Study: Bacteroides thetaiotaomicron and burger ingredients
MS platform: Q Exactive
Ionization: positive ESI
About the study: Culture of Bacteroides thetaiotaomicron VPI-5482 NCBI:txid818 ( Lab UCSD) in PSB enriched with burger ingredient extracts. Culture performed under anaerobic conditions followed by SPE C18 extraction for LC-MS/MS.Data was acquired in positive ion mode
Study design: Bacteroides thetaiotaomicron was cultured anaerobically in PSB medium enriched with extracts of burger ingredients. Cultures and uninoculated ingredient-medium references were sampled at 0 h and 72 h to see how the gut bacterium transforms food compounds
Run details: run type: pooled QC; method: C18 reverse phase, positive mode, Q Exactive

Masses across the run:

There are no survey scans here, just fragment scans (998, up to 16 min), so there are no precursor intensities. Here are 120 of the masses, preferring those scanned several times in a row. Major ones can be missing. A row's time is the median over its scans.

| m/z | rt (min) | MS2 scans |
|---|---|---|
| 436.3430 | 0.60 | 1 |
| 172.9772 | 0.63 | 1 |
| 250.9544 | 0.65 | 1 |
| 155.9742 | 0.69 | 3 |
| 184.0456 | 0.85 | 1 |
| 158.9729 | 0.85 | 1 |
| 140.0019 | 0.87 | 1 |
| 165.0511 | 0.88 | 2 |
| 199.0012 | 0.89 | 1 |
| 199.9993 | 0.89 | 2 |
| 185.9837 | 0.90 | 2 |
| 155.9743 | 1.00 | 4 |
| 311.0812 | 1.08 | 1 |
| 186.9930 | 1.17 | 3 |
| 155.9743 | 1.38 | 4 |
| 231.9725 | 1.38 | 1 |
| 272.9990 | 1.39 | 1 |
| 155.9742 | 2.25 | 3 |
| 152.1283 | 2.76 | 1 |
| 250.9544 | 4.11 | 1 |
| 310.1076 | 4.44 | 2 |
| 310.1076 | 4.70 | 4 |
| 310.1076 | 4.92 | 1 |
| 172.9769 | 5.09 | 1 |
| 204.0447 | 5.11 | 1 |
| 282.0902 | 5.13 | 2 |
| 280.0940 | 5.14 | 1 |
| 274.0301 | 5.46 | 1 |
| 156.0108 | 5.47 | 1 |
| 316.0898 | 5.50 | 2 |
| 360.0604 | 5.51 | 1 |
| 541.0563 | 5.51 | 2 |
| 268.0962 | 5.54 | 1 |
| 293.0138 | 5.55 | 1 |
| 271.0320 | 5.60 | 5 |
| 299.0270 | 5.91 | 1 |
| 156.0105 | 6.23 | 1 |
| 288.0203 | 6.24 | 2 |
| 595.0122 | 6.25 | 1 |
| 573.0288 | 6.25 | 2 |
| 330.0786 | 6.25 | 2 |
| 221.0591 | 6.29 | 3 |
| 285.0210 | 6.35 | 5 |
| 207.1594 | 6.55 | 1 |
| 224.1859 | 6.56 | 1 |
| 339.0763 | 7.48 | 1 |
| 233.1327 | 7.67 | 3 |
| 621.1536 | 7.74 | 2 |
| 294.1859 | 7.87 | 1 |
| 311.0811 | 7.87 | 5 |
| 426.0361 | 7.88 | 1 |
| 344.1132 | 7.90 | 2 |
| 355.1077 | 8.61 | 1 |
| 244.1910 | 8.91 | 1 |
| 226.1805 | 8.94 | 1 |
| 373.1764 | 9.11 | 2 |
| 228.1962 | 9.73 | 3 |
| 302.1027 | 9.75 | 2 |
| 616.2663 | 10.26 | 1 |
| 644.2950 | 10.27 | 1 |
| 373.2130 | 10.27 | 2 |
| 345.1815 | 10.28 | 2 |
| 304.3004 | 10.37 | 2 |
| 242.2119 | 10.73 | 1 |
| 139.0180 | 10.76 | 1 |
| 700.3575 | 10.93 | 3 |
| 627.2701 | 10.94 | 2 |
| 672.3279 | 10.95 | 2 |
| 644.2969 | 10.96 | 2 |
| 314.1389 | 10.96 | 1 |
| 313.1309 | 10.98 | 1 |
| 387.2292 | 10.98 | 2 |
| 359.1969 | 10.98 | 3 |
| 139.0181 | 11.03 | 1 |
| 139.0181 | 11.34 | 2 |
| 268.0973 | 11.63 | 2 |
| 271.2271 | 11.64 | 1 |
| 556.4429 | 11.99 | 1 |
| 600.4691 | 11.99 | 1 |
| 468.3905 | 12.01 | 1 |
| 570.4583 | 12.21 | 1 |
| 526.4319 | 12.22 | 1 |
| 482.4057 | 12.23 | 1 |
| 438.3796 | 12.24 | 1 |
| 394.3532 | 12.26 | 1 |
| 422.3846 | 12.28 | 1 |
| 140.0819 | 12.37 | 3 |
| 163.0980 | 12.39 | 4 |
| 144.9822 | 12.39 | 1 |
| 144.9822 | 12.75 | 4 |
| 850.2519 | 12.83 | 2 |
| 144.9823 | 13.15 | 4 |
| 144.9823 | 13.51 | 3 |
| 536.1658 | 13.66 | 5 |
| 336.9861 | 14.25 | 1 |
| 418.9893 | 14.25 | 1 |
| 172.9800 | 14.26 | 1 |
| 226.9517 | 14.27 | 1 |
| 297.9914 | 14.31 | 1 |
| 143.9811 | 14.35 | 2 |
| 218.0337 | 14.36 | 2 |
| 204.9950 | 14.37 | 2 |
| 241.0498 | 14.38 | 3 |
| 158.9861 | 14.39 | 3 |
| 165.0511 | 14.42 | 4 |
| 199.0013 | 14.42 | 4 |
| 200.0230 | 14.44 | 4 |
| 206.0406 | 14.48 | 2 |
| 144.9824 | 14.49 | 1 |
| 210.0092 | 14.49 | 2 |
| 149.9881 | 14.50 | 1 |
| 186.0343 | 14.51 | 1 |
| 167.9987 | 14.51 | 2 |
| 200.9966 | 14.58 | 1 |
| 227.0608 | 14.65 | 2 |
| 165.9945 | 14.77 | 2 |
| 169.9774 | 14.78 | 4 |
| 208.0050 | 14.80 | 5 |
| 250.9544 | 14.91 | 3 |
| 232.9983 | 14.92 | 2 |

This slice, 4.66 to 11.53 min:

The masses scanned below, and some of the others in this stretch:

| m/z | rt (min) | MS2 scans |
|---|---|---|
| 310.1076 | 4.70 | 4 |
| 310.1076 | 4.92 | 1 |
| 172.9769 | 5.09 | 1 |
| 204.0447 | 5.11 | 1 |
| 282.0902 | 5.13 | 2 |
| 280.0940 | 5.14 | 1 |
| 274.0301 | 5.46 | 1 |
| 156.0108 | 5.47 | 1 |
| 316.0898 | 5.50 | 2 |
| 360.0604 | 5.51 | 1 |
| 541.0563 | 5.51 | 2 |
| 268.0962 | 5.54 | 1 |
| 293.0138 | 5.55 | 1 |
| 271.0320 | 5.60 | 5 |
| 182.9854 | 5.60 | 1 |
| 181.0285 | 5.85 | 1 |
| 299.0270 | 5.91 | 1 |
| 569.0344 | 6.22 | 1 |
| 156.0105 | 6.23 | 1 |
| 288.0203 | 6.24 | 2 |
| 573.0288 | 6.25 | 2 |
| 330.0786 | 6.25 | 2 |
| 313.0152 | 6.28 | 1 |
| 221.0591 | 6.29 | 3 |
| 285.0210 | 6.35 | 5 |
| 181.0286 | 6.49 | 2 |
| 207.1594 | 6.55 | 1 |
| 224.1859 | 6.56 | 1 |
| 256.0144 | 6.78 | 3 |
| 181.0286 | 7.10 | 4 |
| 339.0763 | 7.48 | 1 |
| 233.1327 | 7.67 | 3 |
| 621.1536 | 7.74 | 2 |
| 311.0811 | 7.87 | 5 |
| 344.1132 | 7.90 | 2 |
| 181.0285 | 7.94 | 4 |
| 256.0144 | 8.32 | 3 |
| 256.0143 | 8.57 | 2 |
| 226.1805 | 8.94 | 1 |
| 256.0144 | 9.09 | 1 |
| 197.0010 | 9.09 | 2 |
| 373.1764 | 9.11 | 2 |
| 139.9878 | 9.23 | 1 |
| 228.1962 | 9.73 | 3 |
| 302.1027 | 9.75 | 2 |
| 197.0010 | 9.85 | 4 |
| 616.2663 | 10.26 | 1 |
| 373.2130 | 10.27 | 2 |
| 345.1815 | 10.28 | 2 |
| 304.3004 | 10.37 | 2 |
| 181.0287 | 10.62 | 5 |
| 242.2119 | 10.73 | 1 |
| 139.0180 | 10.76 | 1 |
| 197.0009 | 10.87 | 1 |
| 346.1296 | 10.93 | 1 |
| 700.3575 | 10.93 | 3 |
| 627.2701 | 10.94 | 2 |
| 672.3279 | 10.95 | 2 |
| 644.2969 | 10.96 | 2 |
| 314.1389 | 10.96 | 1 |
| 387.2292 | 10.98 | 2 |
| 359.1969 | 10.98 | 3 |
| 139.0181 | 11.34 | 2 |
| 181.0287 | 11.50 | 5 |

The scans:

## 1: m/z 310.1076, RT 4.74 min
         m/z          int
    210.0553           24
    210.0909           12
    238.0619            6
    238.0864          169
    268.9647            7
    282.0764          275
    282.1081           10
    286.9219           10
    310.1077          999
Ion formula probably C18H16NO4+. Estimated probability 0.58.
Annotated peaks:
  m/z 210.0553 C13H8NO2+ (loss of C5H8O2)
  m/z 210.0909 C14H12NO+ (loss of C4H4O3)
  m/z 238.0864 C15H12NO2+ (loss of C3H4O2)
  m/z 282.0764 C16H12NO4+ (loss of C2H4)
  m/z 310.1077 C18H16NO4+ (precursor)

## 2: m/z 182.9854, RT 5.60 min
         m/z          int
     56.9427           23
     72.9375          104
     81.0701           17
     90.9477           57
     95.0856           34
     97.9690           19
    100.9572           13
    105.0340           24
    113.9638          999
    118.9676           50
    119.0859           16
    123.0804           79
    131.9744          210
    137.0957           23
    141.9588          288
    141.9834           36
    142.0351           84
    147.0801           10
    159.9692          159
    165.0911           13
Reads as inorganic or metal-containing ion. Estimated probability 0.80.

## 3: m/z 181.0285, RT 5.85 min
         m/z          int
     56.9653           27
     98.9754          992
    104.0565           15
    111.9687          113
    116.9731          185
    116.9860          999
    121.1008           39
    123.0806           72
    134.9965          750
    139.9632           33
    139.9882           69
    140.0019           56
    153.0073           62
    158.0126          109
Reads as inorganic or metal-containing ion. Estimated probability 0.80.

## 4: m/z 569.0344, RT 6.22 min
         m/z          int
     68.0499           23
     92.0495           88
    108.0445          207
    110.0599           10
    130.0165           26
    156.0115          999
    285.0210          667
The ion is C20H19Cl2N8O4S2+. Estimated probability 1.00.
Annotated peaks:
  m/z 92.0495 C6H6N+
  m/z 108.0445 C6H6NO+

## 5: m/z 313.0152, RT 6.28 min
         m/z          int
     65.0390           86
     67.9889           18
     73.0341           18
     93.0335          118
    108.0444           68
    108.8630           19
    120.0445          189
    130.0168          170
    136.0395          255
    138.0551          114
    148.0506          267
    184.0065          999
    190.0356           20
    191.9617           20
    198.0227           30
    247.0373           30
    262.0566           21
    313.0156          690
Likely formula C11H9ClN4O3S ([M+H]+, ion C11H10ClN4O3S+). Estimated probability 1.00.
Annotated peaks:
  m/z 65.0390 C5H5+
  m/z 93.0335 C6H5O+
  m/z 108.0444 C6H6NO+
  m/z 120.0445 C7H6NO+ (loss of C4H4ClN3O2S)
  m/z 130.0168 C4H5ClN3+ (loss of C7H5NO3S)
  m/z 136.0395 C7H6NO2+ (loss of C4H4ClN3OS)
  m/z 138.0551 C7H8NO2+ (loss of C4H2ClN3OS)
  m/z 148.0506 C7H6N3O+ (loss of C4H4ClNO2S)
  m/z 184.0065 C7H6NO3S+ (loss of C4H4ClN3)
  m/z 313.0156 C11H10ClN4O3S+ (precursor)
Chance of each structure for C11H9ClN4O3S [M+H]+:
  0.23 N-[4-[(6-chloropyridazin-3-yl)sulfamoyl]phenyl]formamide, O=CNc1ccc(S(=O)(=O)Nc2ccc(Cl)nn2)cc1 (in silico)
  0.77 none of these

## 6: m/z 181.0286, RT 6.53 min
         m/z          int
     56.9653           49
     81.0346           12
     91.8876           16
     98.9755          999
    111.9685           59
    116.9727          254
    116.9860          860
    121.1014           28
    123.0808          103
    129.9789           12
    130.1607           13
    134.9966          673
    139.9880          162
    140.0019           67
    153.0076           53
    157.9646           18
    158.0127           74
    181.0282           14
Reads as inorganic or metal-containing ion. Estimated probability 0.80.

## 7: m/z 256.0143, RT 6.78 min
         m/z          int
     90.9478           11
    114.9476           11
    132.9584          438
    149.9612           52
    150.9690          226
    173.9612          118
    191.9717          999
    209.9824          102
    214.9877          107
Reads as inorganic or metal-containing ion. Estimated probability 0.80.

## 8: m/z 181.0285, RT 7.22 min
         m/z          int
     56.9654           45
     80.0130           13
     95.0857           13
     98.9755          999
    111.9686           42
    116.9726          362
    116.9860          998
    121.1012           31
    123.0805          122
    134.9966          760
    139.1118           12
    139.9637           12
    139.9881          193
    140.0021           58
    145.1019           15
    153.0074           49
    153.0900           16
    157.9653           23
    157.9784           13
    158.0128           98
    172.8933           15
Reads as inorganic or metal-containing ion. Estimated probability 0.80.

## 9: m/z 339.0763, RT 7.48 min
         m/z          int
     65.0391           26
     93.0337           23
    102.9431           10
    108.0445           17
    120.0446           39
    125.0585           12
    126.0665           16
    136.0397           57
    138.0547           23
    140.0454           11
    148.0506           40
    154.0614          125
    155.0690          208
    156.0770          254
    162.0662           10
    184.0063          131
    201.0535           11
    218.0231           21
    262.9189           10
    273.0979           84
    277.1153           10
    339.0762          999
Likely formula C13H14N4O5S ([M+H]+, ion C13H15N4O5S+). Estimated probability 1.00.
Annotated peaks:
  m/z 65.0391 C5H5+
  m/z 93.0337 C6H5O+
  m/z 108.0445 C6H6NO+
  m/z 120.0446 C7H6NO+
  m/z 126.0665 C5H8N3O+
  m/z 136.0397 C7H6NO2+
  m/z 138.0547 C7H8NO2+
  m/z 140.0454 C5H6N3O2+ (loss of C8H9NO3S)
  m/z 148.0506 C7H6N3O+ (loss of C6H9NO4S)
  m/z 154.0614 C6H8N3O2+ (loss of C7H7NO3S)
  m/z 155.0690 C6H9N3O2+•
  m/z 156.0770 C6H10N3O2+ (loss of C7H5NO3S)
  m/z 162.0662 C8H8N3O+ (loss of C5H7NO4S)
  m/z 184.0063 C7H6NO3S+ (loss of C6H9N3O2)
  m/z 218.0231 C6H8N3O4S+ (loss of C7H7NO)
  m/z 273.0979 C13H13N4O3+ (loss of H2O2S)
  m/z 339.0762 C13H15N4O5S+ (precursor)
Chance of each structure for C13H14N4O5S [M+H]+:
  0.49 COc1cc(NS(=O)(=O)c2ccc(NC=O)cc2)nc(OC)n1
  0.06 COc1cc(OC)nc(NS(=O)(=O)c2ccc(NC=O)cc2)n1 (in silico)
  0.45 none of these

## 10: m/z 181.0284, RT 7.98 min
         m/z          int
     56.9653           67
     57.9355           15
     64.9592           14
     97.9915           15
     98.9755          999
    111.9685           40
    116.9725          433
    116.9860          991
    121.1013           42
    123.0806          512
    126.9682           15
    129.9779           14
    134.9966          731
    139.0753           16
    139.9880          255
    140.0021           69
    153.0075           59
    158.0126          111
Reads as inorganic or metal-containing ion. Estimated probability 0.80.

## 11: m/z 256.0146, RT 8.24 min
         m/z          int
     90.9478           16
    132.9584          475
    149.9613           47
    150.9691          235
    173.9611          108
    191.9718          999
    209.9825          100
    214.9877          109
Reads as inorganic or metal-containing ion. Estimated probability 0.80.

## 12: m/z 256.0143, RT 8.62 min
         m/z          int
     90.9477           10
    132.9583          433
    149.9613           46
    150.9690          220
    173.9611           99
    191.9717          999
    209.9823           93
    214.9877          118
Reads as inorganic or metal-containing ion. Estimated probability 0.80.

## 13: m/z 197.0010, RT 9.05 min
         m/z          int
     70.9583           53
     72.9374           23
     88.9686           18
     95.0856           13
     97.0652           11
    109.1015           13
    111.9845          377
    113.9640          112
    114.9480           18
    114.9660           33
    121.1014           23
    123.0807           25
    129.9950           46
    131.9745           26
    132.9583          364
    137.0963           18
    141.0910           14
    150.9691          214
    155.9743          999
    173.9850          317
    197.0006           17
Reads as inorganic or metal-containing ion. Estimated probability 0.80.

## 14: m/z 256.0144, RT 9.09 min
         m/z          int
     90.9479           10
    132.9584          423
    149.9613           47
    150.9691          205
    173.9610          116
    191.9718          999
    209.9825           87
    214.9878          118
Reads as inorganic or metal-containing ion. Estimated probability 0.80.

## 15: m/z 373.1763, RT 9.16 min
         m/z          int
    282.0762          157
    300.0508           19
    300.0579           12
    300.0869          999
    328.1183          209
Losses from the precursor: C2H7N to 328.1183. Tentative formulas, best first: C20H25N2O5+ 0.57. The first would be C20H24N2O5 as [M+H]+. Under C20H25N2O5+: fragment formulas: 328.1183 C18H18NO5+, 300.0869 C16H14NO5+.

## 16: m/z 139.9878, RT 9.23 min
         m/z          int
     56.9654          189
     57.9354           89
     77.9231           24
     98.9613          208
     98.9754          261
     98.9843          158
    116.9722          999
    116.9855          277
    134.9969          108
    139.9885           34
Reads as inorganic or metal-containing ion. Estimated probability 0.80.

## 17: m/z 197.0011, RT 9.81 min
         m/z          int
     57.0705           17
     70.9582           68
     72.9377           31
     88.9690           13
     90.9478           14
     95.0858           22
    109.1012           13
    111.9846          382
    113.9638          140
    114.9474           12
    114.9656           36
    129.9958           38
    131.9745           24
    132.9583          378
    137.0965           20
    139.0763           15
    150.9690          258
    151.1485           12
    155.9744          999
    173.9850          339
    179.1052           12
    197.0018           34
Reads as inorganic or metal-containing ion. Estimated probability 0.80.

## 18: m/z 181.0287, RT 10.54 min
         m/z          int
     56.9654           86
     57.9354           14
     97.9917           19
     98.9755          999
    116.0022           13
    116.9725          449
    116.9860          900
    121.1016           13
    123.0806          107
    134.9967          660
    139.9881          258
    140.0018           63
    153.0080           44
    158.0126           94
Reads as inorganic or metal-containing ion. Estimated probability 0.80.

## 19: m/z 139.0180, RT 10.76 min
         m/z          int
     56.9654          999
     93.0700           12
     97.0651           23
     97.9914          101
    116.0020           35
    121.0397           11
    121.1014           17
Reads as calcium adduct ion (CaC4H7N2O+). Estimated probability 0.92.

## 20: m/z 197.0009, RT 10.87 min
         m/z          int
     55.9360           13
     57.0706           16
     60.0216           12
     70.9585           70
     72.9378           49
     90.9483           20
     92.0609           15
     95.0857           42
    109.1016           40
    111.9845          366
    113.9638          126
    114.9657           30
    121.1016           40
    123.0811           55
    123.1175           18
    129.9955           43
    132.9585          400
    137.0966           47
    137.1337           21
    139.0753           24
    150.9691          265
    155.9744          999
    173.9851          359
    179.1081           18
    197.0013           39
Reads as inorganic or metal-containing ion. Estimated probability 0.80.

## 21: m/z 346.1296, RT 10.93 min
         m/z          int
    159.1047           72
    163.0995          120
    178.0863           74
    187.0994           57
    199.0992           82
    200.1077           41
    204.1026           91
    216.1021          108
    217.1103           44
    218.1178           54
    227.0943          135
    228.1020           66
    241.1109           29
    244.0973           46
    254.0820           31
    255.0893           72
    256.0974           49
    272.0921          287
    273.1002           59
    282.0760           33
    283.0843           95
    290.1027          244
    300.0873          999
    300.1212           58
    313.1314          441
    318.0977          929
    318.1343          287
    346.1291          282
Ion formula probably C18H20NO6+. Estimated probability 0.69.
Annotated peaks:
  m/z 163.0995 C10H13NO+•
  m/z 178.0863 C10H12NO2+ (loss of C8H8O4)
  m/z 200.1077 C13H14NO+ (loss of C5H6O5)
  m/z 204.1026 C12H14NO2+ (loss of C6H6O4)
  m/z 216.1021 C13H14NO2+ (loss of C5H6O4)
  m/z 218.1178 C13H16NO2+ (loss of C5H4O4)
  m/z 227.0943 C14H13NO2+•
  m/z 228.1020 C14H14NO2+ (loss of C4H6O4)
  m/z 244.0973 C14H14NO3+ (loss of C4H6O3)
  m/z 256.0974 C15H14NO3+ (loss of C3H6O3)
  m/z 272.0921 C15H14NO4+ (loss of C3H6O2)
  m/z 290.1027 C15H16NO5+ (loss of C3H4O)
  m/z 300.0873 C16H14NO5+ (loss of C2H6O)
  m/z 318.0977 C16H16NO6+ (loss of C2H4)
  m/z 318.1343 C17H20NO5+ (loss of CO)
  m/z 346.1291 C18H20NO6+ (precursor)

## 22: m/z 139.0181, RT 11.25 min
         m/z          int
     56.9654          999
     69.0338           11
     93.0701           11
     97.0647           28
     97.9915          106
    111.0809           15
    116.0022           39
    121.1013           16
Reads as calcium adduct ion (CaC4H7N2O+). Estimated probability 0.92.

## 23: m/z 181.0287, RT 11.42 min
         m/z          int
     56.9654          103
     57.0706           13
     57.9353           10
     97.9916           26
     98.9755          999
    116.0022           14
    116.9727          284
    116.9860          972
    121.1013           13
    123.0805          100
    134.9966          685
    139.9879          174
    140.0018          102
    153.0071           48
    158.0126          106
Reads as inorganic or metal-containing ion. Estimated probability 0.80.

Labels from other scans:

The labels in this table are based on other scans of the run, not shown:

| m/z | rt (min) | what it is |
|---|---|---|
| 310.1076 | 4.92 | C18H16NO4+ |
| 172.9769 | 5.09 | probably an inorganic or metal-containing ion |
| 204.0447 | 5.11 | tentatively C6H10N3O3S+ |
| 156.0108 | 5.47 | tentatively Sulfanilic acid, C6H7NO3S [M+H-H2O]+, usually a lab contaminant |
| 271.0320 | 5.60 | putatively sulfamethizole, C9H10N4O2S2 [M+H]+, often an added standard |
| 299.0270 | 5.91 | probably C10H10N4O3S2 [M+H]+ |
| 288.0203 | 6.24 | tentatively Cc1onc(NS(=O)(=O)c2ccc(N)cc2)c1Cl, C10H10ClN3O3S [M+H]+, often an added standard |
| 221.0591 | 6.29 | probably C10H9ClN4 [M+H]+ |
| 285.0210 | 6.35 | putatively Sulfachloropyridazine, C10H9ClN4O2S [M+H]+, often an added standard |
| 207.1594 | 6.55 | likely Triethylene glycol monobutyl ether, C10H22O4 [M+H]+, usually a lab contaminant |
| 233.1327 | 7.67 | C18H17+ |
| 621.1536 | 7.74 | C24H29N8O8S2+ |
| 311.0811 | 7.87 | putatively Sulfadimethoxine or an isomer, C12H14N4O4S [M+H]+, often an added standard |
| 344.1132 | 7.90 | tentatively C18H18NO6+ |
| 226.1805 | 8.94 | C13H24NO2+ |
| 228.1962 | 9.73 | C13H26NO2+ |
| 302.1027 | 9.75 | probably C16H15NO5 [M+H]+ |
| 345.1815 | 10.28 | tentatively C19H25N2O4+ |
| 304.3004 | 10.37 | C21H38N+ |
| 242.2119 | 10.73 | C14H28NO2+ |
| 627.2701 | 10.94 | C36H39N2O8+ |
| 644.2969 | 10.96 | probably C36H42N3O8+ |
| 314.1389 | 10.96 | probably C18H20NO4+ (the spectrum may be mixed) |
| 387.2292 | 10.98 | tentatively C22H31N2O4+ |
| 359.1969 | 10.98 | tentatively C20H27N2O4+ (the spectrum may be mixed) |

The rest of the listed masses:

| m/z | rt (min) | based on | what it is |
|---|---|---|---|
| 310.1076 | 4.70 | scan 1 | tentatively C18H16NO4+ |
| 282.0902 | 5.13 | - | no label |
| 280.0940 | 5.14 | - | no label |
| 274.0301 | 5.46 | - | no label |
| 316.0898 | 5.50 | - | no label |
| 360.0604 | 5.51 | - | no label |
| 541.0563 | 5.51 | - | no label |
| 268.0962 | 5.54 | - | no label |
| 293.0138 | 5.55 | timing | probably [M+Na]+ of the molecule that gives 271.0320 (putatively sulfamethizole), often an added standard |
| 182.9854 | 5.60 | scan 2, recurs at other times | probably an inorganic or metal-containing ion (perhaps background, or a peak's tail) |
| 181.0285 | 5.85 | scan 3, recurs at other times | probably an inorganic or metal-containing ion (perhaps background, or a peak's tail) |
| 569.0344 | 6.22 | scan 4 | C20H19Cl2N8O4S2+ |
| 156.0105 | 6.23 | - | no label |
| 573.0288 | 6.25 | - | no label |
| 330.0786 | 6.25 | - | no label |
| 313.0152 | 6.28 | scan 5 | probably C11H9ClN4O3S [M+H]+ |
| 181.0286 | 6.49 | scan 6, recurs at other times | probably an inorganic or metal-containing ion (perhaps background, or a peak's tail) |
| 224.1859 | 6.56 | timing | probably [M+NH4]+ of the molecule that gives 207.1594 (likely Triethylene glycol monobutyl ether), usually a lab contaminant |
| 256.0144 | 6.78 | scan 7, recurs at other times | probably an inorganic or metal-containing ion (perhaps background, or a peak's tail) |
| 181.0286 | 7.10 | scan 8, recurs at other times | probably an inorganic or metal-containing ion (perhaps background, or a peak's tail) |
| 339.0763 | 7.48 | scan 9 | probably C13H14N4O5S [M+H]+ |
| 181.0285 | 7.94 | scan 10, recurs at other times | probably an inorganic or metal-containing ion (perhaps background, or a peak's tail) |
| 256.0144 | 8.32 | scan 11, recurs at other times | probably an inorganic or metal-containing ion (perhaps background, or a peak's tail) |
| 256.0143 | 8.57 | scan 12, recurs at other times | probably an inorganic or metal-containing ion (perhaps background, or a peak's tail) |
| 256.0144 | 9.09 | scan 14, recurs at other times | probably an inorganic or metal-containing ion (perhaps background, or a peak's tail) |
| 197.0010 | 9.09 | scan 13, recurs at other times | probably an inorganic or metal-containing ion (perhaps background, or a peak's tail) |
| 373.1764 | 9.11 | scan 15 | no label |
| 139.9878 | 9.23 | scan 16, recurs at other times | probably an inorganic or metal-containing ion (perhaps background, or a peak's tail) |
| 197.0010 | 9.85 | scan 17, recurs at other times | probably an inorganic or metal-containing ion (perhaps background, or a peak's tail) |
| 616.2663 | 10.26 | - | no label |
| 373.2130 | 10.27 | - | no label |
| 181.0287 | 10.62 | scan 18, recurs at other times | probably an inorganic or metal-containing ion (perhaps background, or a peak's tail) |
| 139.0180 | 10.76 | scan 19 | probably a calcium adduct ion |
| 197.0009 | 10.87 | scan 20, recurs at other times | probably an inorganic or metal-containing ion (perhaps background, or a peak's tail) |
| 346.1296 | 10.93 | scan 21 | tentatively C18H20NO6+ |
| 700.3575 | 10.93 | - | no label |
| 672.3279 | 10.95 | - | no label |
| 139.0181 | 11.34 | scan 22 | probably a calcium adduct ion |
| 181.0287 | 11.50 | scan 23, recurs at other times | probably an inorganic or metal-containing ion (perhaps background, or a peak's tail) |

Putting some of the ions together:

- At 5.60 min, 2 masses probably come from one molecule, putatively sulfamethizole (C9H10N4O2S2), often an added standard: 271.0320 [M+H]+ and 293.0138 [M+Na]+.
- At 6.55 min, 2 masses probably come from one molecule, likely Triethylene glycol monobutyl ether (C10H22O4), usually a lab contaminant: 207.1594 [M+H]+ and 224.1859 [M+NH4]+.